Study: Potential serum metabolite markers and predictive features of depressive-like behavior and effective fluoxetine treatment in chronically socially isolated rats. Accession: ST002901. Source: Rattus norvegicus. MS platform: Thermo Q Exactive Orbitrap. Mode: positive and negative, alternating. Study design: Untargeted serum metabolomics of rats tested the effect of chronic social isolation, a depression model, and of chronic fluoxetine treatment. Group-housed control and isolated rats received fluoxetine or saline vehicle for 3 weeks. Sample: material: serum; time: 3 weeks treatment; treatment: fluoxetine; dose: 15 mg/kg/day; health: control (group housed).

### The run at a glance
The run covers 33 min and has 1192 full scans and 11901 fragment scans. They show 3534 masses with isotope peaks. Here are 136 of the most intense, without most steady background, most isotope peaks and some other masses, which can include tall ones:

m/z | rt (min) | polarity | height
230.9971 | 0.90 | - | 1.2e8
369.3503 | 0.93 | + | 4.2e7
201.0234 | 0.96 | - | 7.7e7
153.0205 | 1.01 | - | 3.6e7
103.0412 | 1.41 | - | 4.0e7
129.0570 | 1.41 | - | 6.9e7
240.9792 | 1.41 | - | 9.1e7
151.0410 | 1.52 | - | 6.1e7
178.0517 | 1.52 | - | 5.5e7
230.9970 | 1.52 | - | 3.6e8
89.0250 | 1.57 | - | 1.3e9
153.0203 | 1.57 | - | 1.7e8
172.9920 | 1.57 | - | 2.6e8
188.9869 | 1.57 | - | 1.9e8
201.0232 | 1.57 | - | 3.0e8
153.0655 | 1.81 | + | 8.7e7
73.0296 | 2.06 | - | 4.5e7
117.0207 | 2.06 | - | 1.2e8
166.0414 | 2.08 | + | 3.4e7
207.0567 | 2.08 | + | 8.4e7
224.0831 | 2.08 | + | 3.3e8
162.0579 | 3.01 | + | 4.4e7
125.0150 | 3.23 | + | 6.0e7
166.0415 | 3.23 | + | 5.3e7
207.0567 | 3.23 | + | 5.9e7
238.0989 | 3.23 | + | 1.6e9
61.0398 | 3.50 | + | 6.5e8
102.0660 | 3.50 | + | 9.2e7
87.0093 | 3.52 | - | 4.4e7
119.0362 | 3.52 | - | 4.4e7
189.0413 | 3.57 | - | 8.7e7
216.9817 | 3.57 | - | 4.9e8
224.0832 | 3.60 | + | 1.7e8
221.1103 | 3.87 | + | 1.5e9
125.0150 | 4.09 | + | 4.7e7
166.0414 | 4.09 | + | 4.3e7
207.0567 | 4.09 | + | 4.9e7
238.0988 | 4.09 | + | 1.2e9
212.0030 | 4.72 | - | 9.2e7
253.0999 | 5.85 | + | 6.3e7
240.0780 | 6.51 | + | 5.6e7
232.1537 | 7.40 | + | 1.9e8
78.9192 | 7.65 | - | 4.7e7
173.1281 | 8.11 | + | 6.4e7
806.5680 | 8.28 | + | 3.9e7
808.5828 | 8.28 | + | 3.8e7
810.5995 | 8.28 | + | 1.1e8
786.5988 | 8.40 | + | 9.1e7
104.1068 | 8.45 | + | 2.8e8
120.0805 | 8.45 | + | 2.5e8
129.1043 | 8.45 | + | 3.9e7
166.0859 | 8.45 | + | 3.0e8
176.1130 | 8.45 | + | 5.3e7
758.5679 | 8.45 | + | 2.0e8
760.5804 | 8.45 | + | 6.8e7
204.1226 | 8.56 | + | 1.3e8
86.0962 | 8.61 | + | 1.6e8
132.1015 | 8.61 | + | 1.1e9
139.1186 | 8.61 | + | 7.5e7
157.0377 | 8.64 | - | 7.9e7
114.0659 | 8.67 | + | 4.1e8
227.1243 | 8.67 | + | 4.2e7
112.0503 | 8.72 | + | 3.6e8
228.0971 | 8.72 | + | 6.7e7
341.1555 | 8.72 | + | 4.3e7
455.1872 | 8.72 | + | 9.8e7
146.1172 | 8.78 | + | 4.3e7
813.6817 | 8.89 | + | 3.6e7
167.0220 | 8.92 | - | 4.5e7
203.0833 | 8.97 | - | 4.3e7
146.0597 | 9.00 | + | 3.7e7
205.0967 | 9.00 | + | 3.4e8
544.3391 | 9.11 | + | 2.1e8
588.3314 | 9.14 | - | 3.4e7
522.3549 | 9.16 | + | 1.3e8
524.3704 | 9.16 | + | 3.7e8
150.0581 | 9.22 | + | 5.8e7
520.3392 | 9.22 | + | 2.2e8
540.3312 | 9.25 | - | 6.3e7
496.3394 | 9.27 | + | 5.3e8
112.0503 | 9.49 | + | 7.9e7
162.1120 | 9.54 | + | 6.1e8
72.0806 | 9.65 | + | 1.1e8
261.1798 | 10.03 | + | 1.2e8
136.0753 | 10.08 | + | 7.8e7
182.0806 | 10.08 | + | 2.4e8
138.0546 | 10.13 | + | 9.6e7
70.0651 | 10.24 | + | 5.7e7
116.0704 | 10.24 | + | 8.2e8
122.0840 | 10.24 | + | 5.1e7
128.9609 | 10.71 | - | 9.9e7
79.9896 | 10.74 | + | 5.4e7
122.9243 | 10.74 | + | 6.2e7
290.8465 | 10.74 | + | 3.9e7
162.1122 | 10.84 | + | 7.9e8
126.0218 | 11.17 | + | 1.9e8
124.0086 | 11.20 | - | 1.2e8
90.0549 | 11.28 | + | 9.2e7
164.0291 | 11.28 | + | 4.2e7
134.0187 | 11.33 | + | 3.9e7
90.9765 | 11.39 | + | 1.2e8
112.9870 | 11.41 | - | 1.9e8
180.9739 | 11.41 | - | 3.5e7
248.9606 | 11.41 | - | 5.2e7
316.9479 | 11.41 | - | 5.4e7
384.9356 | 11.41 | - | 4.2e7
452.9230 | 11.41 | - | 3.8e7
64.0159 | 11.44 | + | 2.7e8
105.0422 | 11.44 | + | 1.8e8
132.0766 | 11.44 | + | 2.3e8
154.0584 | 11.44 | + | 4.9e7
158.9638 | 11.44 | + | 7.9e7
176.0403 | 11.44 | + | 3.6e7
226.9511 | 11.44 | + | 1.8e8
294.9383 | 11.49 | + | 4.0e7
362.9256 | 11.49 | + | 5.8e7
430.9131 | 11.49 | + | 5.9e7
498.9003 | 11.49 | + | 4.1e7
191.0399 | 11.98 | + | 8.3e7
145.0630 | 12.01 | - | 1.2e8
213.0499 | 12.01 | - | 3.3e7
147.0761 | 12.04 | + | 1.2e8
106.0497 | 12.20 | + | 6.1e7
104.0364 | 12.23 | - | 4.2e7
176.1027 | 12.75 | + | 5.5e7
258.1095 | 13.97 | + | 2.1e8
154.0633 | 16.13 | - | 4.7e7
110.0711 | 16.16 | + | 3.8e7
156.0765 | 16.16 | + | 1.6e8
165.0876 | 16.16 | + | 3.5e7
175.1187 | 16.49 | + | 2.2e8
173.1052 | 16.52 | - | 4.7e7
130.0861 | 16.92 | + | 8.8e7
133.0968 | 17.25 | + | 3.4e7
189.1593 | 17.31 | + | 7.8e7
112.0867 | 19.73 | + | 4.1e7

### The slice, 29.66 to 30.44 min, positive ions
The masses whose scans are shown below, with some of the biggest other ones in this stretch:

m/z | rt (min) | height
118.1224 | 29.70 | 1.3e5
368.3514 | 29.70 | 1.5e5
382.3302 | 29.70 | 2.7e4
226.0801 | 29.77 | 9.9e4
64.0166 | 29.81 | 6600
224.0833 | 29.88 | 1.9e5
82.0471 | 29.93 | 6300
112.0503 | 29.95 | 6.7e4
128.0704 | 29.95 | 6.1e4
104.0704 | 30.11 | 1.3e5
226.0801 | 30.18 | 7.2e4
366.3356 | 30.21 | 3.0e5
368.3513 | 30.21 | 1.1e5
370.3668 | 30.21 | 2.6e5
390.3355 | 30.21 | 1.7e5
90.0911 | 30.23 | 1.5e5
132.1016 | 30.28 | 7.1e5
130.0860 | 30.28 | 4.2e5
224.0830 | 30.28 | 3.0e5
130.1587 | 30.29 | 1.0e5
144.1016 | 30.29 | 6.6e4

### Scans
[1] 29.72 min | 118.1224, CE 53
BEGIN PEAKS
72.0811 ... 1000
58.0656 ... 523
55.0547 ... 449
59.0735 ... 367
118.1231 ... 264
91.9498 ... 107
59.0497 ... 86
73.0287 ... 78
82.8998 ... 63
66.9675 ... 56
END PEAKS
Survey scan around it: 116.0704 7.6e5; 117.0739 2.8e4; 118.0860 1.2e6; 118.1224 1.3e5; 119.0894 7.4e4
The ion is C6H16NO+.
Candidates for C6H16NO [M]+, with the chance of each:
2-methylcholine, CC(O)C[N+](C)(C)C (0.10)
something else (0.90)
Annotated peaks:
m/z 55.0547 C4H7+
m/z 58.0656 C3H8N+
m/z 59.0497 C3H7O+
m/z 72.0811 C4H10N+
m/z 118.1231 C6H16NO+ (precursor)

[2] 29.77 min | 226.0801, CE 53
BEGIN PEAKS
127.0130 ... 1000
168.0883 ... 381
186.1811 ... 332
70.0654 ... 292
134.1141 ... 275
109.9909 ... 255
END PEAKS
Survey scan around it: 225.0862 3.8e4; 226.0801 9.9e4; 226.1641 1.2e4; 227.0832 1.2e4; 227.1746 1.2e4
Ion formula probably C12H15ClNO+. What was isolated is the M+2 isotope of that ion.

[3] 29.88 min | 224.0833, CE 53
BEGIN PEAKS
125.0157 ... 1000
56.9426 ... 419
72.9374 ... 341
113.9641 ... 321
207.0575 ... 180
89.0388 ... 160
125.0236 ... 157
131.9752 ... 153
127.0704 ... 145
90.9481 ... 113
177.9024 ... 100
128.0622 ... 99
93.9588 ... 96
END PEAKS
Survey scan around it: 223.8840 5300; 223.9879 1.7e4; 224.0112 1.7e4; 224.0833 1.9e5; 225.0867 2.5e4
Losses from the precursor: NH3 to 207.0575. No formula scored well. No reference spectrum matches.

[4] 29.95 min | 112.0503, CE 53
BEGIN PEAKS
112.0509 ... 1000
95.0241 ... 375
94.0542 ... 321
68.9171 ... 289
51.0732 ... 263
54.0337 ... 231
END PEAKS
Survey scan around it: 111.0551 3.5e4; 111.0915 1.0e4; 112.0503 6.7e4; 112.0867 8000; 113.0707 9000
Ion C4H6N3O+, likely [M+H]+ of C4H5N3O; structure open.

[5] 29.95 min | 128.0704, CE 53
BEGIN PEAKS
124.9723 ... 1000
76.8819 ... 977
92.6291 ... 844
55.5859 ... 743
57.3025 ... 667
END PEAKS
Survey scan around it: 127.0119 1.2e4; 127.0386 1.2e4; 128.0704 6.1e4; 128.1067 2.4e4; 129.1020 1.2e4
The ion is C6H10NO2+. This scan alone may not settle the call. Some main peaks are unassigned, so the spectrum may be mixed.

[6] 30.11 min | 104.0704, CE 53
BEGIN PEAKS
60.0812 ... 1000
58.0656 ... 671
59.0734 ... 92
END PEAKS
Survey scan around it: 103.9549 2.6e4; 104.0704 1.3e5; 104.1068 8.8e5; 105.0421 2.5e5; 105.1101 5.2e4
Ion C4H10NO2+, likely [M+H]+ of C4H9NO2; structure open. The spectrum may be mixed.
Annotated peaks:
m/z 58.0656 C3H8N+
m/z 60.0812 C3H10N+

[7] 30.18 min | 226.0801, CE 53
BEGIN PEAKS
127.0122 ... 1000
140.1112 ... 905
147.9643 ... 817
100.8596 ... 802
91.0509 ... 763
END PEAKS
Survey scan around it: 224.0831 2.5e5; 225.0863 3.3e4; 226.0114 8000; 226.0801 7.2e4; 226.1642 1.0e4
The ion is C12H15ClNO+. What was isolated is the M+2 isotope of that ion.

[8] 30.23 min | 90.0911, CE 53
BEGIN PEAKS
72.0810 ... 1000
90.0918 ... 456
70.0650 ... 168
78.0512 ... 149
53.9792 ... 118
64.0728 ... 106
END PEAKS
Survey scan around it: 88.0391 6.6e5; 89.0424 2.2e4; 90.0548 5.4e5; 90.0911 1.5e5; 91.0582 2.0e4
Ion C4H12NO+, likely [M+H]+ of C4H11NO; structure open. The spectrum may be mixed.
Candidates for C4H11NO [M+H]+, with the chance of each:
Dimethylethanolamine, CN(C)CCO (0.41)
2-(ethylamino)ethanol, CCNCCO (0.12)
3-hydroxypropyl(methanidyl)azanium, [CH2-][NH2+]CCCO (0.05)
something else (0.42)
Annotated peaks:
m/z 72.0810 C4H10N+
m/z 90.0918 C4H12NO+ (precursor)

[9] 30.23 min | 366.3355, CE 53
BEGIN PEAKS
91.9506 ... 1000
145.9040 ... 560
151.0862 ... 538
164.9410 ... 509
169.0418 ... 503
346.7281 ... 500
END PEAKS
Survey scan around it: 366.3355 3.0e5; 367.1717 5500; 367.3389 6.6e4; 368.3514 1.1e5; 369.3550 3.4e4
Ion formula probably C23H44NO2+. This scan alone may not settle the call. Some main peaks are unassigned, so the spectrum may be mixed.

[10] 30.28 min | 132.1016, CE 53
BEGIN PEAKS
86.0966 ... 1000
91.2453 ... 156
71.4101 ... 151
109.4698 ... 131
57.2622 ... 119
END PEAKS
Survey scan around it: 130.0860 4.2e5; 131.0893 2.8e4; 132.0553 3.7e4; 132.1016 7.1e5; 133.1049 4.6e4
Ion C6H14NO2+, likely [M+H]+ of C6H13NO2; structure open. This scan alone may not settle the call.
Candidates for C6H13NO2 [M+H]+, with the chance of each:
Leucine, CC(C)CC(N)C(=O)O (0.42)
Isoleucine, CCC(C)C(N)C(=O)O (0.11)
Norleucine, CCCCC(N)C(=O)O (0.03)
something else (0.44)
Annotated peaks:
m/z 86.0966 C5H12N+

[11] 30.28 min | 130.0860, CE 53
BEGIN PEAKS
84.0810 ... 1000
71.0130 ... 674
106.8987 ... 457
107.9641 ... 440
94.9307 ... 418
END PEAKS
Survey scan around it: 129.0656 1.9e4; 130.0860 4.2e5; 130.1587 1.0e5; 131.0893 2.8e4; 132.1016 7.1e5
Ion C6H12NO2+, likely [M+H]+ of C6H11NO2; structure open.
Candidates for C6H11NO2 [M+H]+, with the chance of each:
Pipecolic acid, O=C(O)C1CCCCN1 (0.11)
cycloleucine, NC1(C(=O)O)CCCC1 (0.04)
something else (0.85)
Annotated peaks:
m/z 71.0130 C3H3O2+
m/z 84.0810 C5H10N+

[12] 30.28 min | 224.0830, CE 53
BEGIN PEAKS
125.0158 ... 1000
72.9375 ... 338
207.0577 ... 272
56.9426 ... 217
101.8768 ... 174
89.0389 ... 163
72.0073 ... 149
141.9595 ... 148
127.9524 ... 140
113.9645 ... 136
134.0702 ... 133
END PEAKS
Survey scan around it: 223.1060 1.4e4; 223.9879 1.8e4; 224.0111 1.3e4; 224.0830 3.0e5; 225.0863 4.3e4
The ion is C12H15ClNO+. Some main peaks are unassigned, so the spectrum may be mixed.

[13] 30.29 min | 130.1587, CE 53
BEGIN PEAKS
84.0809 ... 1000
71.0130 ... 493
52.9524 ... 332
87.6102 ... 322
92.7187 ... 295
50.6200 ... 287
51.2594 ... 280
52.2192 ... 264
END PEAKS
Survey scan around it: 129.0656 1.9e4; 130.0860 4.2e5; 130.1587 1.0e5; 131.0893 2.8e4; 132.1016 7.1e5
The ion is C8H20N+. Some main peaks are unassigned, so the spectrum may be mixed. The spectrum may be mixed.

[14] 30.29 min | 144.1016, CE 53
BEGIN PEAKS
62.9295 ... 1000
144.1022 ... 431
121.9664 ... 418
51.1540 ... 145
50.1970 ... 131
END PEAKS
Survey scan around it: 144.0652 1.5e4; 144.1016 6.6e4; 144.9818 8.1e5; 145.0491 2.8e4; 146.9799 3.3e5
Ion formula probably C7H14NO2+. Some main peaks are unassigned, so the spectrum may be mixed.

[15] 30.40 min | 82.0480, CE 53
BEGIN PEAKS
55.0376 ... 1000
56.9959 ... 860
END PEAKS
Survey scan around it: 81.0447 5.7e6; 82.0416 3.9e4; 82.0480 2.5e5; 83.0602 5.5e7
The ion is C4H5N2+. What was isolated is the M+1 isotope of that ion.

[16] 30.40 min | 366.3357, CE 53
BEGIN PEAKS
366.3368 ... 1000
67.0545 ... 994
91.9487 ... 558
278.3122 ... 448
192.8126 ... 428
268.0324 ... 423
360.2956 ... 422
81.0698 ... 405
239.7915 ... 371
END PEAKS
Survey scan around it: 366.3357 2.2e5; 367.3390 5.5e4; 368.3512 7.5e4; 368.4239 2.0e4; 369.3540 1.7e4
Ion formula probably C23H44NO2+. Some main peaks are unassigned, so the spectrum may be mixed.

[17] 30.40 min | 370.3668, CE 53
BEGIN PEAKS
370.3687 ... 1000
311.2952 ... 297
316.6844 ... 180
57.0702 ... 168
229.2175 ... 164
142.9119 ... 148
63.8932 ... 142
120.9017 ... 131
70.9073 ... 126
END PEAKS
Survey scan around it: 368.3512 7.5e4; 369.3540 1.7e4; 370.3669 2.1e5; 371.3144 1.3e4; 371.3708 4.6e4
Ion formula probably C23H48NO2+.

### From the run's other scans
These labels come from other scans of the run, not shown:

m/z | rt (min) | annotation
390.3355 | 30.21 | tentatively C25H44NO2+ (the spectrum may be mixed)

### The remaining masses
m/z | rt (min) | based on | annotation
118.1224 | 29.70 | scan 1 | C6H16NO+
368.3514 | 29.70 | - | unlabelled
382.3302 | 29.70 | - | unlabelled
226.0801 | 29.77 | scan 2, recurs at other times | perhaps an isotope peak of C12H15ClNO+ (perhaps background, or a peak's tail)
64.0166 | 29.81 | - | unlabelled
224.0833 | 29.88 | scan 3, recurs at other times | unlabelled (perhaps background, or a peak's tail)
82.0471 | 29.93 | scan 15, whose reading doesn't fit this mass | unlabelled
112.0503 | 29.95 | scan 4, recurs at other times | probably C4H5N3O [M+H]+ (perhaps background, or a peak's tail)
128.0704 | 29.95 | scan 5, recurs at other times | probably C6H10NO2+ (the spectrum may be mixed) (perhaps background, or a peak's tail)
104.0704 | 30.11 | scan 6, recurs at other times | probably C4H9NO2 [M+H]+ (the spectrum may be mixed) (perhaps background, or a peak's tail)
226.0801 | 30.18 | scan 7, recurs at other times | perhaps an isotope peak of C12H15ClNO+ (perhaps background, or a peak's tail)
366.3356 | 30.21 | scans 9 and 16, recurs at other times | tentatively C23H44NO2+ (the spectrum may be mixed) (perhaps background, or a peak's tail)
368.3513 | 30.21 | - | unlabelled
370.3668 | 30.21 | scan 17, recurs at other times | tentatively C23H48NO2+ (perhaps background, or a peak's tail)
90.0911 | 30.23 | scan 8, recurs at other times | probably C4H11NO [M+H]+ (the spectrum may be mixed) (perhaps background, or a peak's tail)
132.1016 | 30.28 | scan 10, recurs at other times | probably C6H13NO2 [M+H]+ (perhaps background, or a peak's tail)
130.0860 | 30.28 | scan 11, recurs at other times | probably C6H11NO2 [M+H]+ (perhaps background, or a peak's tail)
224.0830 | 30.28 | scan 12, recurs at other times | probably C12H15ClNO+ (the spectrum may be mixed) (perhaps background, or a peak's tail)
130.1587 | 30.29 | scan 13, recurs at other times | probably C8H20N+ (the spectrum may be mixed) (perhaps background, or a peak's tail)
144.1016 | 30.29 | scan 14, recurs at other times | tentatively C7H14NO2+ (the spectrum may be mixed) (perhaps background, or a peak's tail)